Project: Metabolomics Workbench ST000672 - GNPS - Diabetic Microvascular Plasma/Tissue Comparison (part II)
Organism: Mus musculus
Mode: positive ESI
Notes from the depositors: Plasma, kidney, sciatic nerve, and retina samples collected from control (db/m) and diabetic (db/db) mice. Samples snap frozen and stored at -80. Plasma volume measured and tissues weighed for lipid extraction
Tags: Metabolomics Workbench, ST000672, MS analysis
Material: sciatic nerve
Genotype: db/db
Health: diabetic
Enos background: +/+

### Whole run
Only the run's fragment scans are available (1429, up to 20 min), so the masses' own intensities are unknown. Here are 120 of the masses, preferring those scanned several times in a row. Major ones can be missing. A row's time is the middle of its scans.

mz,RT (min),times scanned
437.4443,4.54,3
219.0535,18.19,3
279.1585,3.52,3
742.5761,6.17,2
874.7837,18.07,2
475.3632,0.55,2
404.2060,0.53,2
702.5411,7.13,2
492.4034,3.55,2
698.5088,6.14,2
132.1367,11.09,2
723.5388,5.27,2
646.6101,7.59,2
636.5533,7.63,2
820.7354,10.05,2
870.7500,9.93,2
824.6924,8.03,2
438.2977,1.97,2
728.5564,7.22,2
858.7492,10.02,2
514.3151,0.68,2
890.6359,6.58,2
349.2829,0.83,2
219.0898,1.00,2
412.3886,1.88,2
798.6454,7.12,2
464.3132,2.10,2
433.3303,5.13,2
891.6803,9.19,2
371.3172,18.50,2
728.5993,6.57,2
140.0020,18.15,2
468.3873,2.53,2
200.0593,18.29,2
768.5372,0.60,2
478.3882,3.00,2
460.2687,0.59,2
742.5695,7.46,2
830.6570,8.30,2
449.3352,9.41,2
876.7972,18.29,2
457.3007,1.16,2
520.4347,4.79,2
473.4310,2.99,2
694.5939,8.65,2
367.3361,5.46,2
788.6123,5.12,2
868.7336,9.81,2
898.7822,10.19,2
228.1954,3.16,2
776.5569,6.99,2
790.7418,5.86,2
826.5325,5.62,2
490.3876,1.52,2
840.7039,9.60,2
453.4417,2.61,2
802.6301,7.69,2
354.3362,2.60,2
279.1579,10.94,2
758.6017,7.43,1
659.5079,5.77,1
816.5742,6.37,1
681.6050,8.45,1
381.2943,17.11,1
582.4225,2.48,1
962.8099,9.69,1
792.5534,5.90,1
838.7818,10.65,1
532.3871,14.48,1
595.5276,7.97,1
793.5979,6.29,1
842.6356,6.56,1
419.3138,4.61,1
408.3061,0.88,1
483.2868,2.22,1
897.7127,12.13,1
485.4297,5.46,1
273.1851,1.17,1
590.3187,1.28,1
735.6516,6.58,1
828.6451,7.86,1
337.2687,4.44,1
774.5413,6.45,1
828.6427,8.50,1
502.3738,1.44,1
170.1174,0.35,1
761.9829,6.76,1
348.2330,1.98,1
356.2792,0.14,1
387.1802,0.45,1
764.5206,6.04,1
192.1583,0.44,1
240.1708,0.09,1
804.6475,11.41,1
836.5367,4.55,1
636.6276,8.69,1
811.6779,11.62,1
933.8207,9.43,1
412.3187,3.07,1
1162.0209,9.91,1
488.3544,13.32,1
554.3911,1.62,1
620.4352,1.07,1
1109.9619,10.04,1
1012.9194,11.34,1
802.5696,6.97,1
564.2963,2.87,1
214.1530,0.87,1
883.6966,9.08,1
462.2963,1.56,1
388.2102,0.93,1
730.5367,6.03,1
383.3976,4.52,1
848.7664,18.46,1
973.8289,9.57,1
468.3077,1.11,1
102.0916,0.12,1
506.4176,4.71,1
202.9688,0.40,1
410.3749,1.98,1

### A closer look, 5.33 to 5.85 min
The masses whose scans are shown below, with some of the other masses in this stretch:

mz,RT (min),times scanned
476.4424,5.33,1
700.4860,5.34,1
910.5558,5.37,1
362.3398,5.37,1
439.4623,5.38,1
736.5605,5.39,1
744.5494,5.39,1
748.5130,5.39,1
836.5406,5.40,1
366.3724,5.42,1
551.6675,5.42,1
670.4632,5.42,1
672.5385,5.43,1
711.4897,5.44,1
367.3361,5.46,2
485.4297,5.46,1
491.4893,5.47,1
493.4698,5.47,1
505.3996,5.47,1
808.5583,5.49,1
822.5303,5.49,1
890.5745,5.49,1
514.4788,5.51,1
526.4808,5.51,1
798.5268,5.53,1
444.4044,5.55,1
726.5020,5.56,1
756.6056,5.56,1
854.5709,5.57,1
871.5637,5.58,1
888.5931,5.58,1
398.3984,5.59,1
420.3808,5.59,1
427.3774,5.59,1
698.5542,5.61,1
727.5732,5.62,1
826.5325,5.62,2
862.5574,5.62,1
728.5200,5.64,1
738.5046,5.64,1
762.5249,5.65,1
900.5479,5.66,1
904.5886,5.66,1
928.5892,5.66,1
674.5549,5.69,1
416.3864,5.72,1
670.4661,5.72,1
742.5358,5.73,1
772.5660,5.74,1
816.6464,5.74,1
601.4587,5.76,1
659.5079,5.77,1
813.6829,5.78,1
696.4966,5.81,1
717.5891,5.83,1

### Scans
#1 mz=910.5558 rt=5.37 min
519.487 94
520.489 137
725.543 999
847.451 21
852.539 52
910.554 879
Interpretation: Likely formula C52H80NO10P ([M+H]+, ion C52H81NO10P+). (p = 0.87). Likely class: Glycerophospholipids. A better scan would help confirm this.
Annotated peaks: 519.487 C31H68O3P+; 910.554 C52H81NO10P+ precursor

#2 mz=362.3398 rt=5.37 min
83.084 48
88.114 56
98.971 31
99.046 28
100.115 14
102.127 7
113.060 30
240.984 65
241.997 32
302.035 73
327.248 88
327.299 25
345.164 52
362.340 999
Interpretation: Small ions: 102.127 C6H16N+, 83.084 C6H11+.

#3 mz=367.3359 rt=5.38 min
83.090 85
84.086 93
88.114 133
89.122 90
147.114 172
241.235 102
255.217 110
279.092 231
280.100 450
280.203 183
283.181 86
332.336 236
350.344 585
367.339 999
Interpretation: Ion formula probably C27H43+. A better scan would help confirm this.

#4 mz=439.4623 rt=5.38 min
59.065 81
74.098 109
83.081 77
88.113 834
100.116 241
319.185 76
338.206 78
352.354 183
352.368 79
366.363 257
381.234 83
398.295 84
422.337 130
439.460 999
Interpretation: Ion formula probably C28H59N2O+. A better scan would help confirm this.

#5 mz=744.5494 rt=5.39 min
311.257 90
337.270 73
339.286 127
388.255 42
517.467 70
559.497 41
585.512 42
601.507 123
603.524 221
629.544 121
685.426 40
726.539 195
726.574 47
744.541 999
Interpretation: Mass differences fit H2O to 726.539.

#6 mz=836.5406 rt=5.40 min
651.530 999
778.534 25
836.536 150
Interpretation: Composition C46H79NO10P+; not identified further.

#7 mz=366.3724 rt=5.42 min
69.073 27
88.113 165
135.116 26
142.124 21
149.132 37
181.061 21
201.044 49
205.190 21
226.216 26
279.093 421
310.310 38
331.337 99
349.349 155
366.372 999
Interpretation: Mass differences fit NH3 to 349.349, H2O + NH3 to 331.337. Small ions: 88.113 C5H14N+.

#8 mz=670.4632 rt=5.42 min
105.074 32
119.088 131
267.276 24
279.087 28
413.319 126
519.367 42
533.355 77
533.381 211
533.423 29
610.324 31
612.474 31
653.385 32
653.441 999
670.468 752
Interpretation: Likely formula C40H60O7 ([M+NH4]+, ion C40H64NO7+). (p = 0.77).
Annotated peaks: 519.367 C31H51O6+; 533.381 C32H53O6+; 653.441 C40H61O7+ loss of NH3; 670.468 C40H64NO7+ precursor

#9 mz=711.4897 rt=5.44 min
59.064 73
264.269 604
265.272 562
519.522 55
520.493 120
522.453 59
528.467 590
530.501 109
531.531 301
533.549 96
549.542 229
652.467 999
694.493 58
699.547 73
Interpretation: Ion formula probably C42H67N2O7+. This ion alone may not settle the call. (p = 0.83).
Annotated peaks: 264.269 C18H34N+; 522.453 C32H60NO4+; 652.467 C41H64O6+•

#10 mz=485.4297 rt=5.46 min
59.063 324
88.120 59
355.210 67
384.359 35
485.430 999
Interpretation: Ion formula probably C28H57N2O4+. This ion alone may not settle the call.

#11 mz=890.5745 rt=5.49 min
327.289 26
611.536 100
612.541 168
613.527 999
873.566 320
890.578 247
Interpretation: Ion formula probably C46H85NO13P+. This ion alone may not settle the call. (p = 0.66).
Annotated peaks: 611.536 C41H71O3+; 873.566 C46H84NO12P+•; 890.578 C46H85NO13P+ precursor

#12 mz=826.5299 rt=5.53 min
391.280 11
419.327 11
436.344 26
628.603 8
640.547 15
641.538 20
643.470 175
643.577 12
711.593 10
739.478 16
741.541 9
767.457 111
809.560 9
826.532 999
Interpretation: Likely formula C46H78NO8P ([M+Na]+, ion C46H78NNaO8P+). (p = 0.77). Likely class: Glycerophospholipids.
Annotated peaks: 391.280 C22H40NaO4+; 436.344 C26H46NO4+; 643.577 C44H76NaO+; 767.457 C43H69NaO8P+ loss of C3H9N; 826.532 C46H78NNaO8P+ precursor

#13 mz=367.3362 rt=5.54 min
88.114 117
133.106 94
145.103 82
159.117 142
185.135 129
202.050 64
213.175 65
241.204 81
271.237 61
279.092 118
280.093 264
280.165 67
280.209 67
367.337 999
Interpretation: Ion formula probably C27H43+. A better scan would help confirm this.

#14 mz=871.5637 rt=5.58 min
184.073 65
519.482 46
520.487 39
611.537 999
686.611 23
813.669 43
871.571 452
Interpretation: Likely formula C47H83O12P ([M+H]+, ion C47H84O12P+). (p = 0.81). Likely class: Glycerophospholipids.
Annotated peaks: 611.537 C41H71O3+; 871.571 C47H84O12P+ precursor

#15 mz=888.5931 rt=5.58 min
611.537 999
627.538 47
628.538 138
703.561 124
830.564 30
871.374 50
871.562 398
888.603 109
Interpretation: Comes out with scan 14, and the two masses fit one molecule, C47H83O12P, as [M+H]+ there and [M+NH4]+ here. That would make the ion C47H87NO12P+.
Annotated peaks: 611.537 C41H71O3+; 703.561 C40H80O7P+; 888.603 C47H87NO12P+ precursor

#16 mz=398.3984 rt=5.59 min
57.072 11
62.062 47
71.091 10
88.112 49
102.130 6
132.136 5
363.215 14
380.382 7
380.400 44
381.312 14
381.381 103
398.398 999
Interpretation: Ion formula probably C25H52NO2+.

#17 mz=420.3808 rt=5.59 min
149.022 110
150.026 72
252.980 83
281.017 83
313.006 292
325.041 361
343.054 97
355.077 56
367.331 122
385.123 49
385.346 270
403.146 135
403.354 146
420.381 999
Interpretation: Ion formula probably C25H51NNaO2+. This ion alone may not settle the call.

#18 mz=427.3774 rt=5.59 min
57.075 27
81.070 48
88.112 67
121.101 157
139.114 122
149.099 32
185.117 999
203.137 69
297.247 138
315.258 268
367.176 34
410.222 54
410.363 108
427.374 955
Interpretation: Tentative formulas, best first: C26H51O4+ 0.36. Small ions: 121.101 C9H13+, 88.112 C5H14N+.

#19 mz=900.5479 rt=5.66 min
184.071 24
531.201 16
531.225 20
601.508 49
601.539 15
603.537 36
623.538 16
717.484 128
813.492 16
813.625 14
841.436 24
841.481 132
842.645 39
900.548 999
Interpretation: Tentatively the lipid PC 44:12 (C52H80NO8P, [M+Na]+). (p = 0.66).
Annotated peaks: 531.225 C30H37NaO5P+; 603.537 C39H71O4+; 841.481 C49H71NaO8P+ loss of C3H9N; 900.548 C52H80NNaO8P+ precursor

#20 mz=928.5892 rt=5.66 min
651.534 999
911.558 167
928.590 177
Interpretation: Tentatively the lipid PI 40:6 (C49H83O13P, [M+NH4]+). (p = 0.58).
Annotated peaks: 911.558 C49H84O13P+ loss of NH3; 928.590 C49H87NO13P+ precursor

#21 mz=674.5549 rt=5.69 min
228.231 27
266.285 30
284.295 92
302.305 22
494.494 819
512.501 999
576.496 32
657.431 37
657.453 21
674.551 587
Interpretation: Probably HexCer 32:0;O2, C38H75NO8, as [M+H]+. (p = 0.72).
Annotated peaks: 284.295 C18H38NO+; 494.494 C32H64NO2+; 512.501 C32H66NO3+; 674.551 C38H76NO8+ precursor

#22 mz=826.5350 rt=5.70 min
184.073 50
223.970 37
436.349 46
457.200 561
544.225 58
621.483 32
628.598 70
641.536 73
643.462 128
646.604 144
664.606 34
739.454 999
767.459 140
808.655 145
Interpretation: Likely formula C46H78NO8P ([M+Na]+, ion C46H78NNaO8P+). A better scan would help confirm this. (p = 0.78).
Annotated peaks: 457.200 C22H34O8P+; 739.454 C41H67NNaO7P+•; 767.459 C43H69NaO8P+ loss of C3H9N

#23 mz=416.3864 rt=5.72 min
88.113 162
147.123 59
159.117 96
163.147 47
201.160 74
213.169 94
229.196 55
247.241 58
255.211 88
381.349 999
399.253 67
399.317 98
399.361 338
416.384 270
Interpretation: Likely formula C28H49NO ([M+H]+, ion C28H50NO+). (p = 0.75). Likely class: Steroids and steroid derivatives.
Annotated peaks: 88.113 C5H14N+; 159.117 C12H15+; 163.147 C12H19+; 229.196 C17H25+; 247.241 C18H31+; 381.349 C28H45+ loss of H2O + NH3; 399.361 C28H47O+ loss of NH3; 416.384 C28H50NO+ precursor

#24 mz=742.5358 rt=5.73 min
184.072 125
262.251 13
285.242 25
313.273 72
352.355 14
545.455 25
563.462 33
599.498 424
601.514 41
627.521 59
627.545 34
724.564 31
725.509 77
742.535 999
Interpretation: Ion formula probably C41H77NO8P+. (p = 0.89). Likely class: Glycerophospholipids.
Annotated peaks: 285.242 C17H33O3+; 313.273 C19H37O3+; 545.455 C35H61O4+; 627.545 C38H76O4P+; 725.509 C41H74O8P+ loss of NH3; 742.535 C41H77NO8P+ precursor

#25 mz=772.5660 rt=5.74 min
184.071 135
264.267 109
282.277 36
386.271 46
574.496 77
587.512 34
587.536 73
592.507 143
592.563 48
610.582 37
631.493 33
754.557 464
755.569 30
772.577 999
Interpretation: Mass differences fit H2O to 754.557, C6H12O6 to 592.507.

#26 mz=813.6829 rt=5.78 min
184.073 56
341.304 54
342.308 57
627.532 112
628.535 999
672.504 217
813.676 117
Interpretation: Ion formula probably C47H94N2O6P+.

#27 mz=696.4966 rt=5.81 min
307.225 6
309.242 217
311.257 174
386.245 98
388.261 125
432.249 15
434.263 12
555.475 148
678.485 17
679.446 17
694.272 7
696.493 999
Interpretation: Probably PE O-34:5, C39H70NO7P, as [M+H]+. (p = 0.73).
Annotated peaks: 309.242 C19H33O3+; 311.257 C19H35O3+; 386.245 C20H37NO4P+; 388.261 C20H39NO4P+; 432.249 C21H39NO6P+; 555.475 C37H63O3+; 678.485 C39H69NO6P+ loss of H2O; 696.493 C39H71NO7P+ precursor

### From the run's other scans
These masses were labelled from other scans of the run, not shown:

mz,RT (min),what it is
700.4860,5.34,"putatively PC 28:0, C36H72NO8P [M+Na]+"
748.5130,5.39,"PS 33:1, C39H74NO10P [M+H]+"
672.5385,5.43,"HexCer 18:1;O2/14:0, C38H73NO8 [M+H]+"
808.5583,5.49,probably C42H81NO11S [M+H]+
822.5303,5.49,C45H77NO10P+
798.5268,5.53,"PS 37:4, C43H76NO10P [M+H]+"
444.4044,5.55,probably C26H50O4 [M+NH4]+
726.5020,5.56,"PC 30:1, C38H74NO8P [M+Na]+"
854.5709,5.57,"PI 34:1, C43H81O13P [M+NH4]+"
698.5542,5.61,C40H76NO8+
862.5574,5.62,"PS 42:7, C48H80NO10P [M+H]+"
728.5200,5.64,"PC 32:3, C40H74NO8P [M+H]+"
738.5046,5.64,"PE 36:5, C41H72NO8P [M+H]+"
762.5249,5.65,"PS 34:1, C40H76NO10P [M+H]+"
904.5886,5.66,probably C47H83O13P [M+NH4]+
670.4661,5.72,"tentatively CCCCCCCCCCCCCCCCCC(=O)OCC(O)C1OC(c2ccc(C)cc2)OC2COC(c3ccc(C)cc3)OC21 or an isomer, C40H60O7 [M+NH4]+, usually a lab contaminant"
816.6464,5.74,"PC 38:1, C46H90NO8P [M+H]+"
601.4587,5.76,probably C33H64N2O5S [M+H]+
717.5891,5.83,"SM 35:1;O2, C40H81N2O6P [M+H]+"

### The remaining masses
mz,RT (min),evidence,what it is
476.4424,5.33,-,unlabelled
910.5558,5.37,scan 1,probably C52H80NO10P [M+H]+
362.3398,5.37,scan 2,unlabelled
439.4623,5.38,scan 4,tentatively C28H59N2O+
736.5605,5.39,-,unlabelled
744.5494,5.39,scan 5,unlabelled
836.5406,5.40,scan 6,probably C46H79NO10P+
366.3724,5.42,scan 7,unlabelled
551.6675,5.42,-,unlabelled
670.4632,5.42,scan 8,probably C40H60O7 [M+NH4]+
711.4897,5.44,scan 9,tentatively C42H67N2O7+
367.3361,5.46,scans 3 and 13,tentatively C27H43+
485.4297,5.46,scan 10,tentatively C28H57N2O4+
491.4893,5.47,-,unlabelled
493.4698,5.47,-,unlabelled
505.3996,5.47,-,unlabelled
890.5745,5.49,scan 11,tentatively C46H85NO13P+
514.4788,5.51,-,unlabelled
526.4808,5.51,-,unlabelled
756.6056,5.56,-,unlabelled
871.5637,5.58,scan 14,probably C47H83O12P [M+H]+
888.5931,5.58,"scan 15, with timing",probably [M+NH4]+ of the molecule that gives 871.5637 (C47H83O12P)
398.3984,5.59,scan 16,tentatively C25H52NO2+
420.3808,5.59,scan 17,tentatively C25H51NNaO2+
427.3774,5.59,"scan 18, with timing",probably [M+H]+ of the molecule that gives 444.4044 (C26H50O4)
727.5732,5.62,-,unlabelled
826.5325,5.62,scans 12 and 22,probably C46H78NO8P [M+Na]+
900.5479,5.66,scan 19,"tentatively PC 44:12, C52H80NO8P [M+Na]+"
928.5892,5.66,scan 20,"tentatively PI 40:6, C49H83O13P [M+NH4]+"
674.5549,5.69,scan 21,"likely HexCer 32:0;O2, C38H75NO8 [M+H]+"
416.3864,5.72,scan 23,probably C28H49NO [M+H]+
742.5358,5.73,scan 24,tentatively C41H77NO8P+
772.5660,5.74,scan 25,unlabelled
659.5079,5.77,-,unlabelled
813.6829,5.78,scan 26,tentatively C47H94N2O6P+
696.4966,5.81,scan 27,"likely PE O-34:5, C39H70NO7P [M+H]+"

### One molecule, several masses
- At 5.55 min, 2 masses probably come from one molecule, C26H50O4: 444.4044 [M+NH4]+ and 427.3774 [M+H]+.
- At 5.58 min, 2 masses probably come from one molecule, C47H83O12P: 871.5637 [M+H]+ and 888.5931 [M+NH4]+.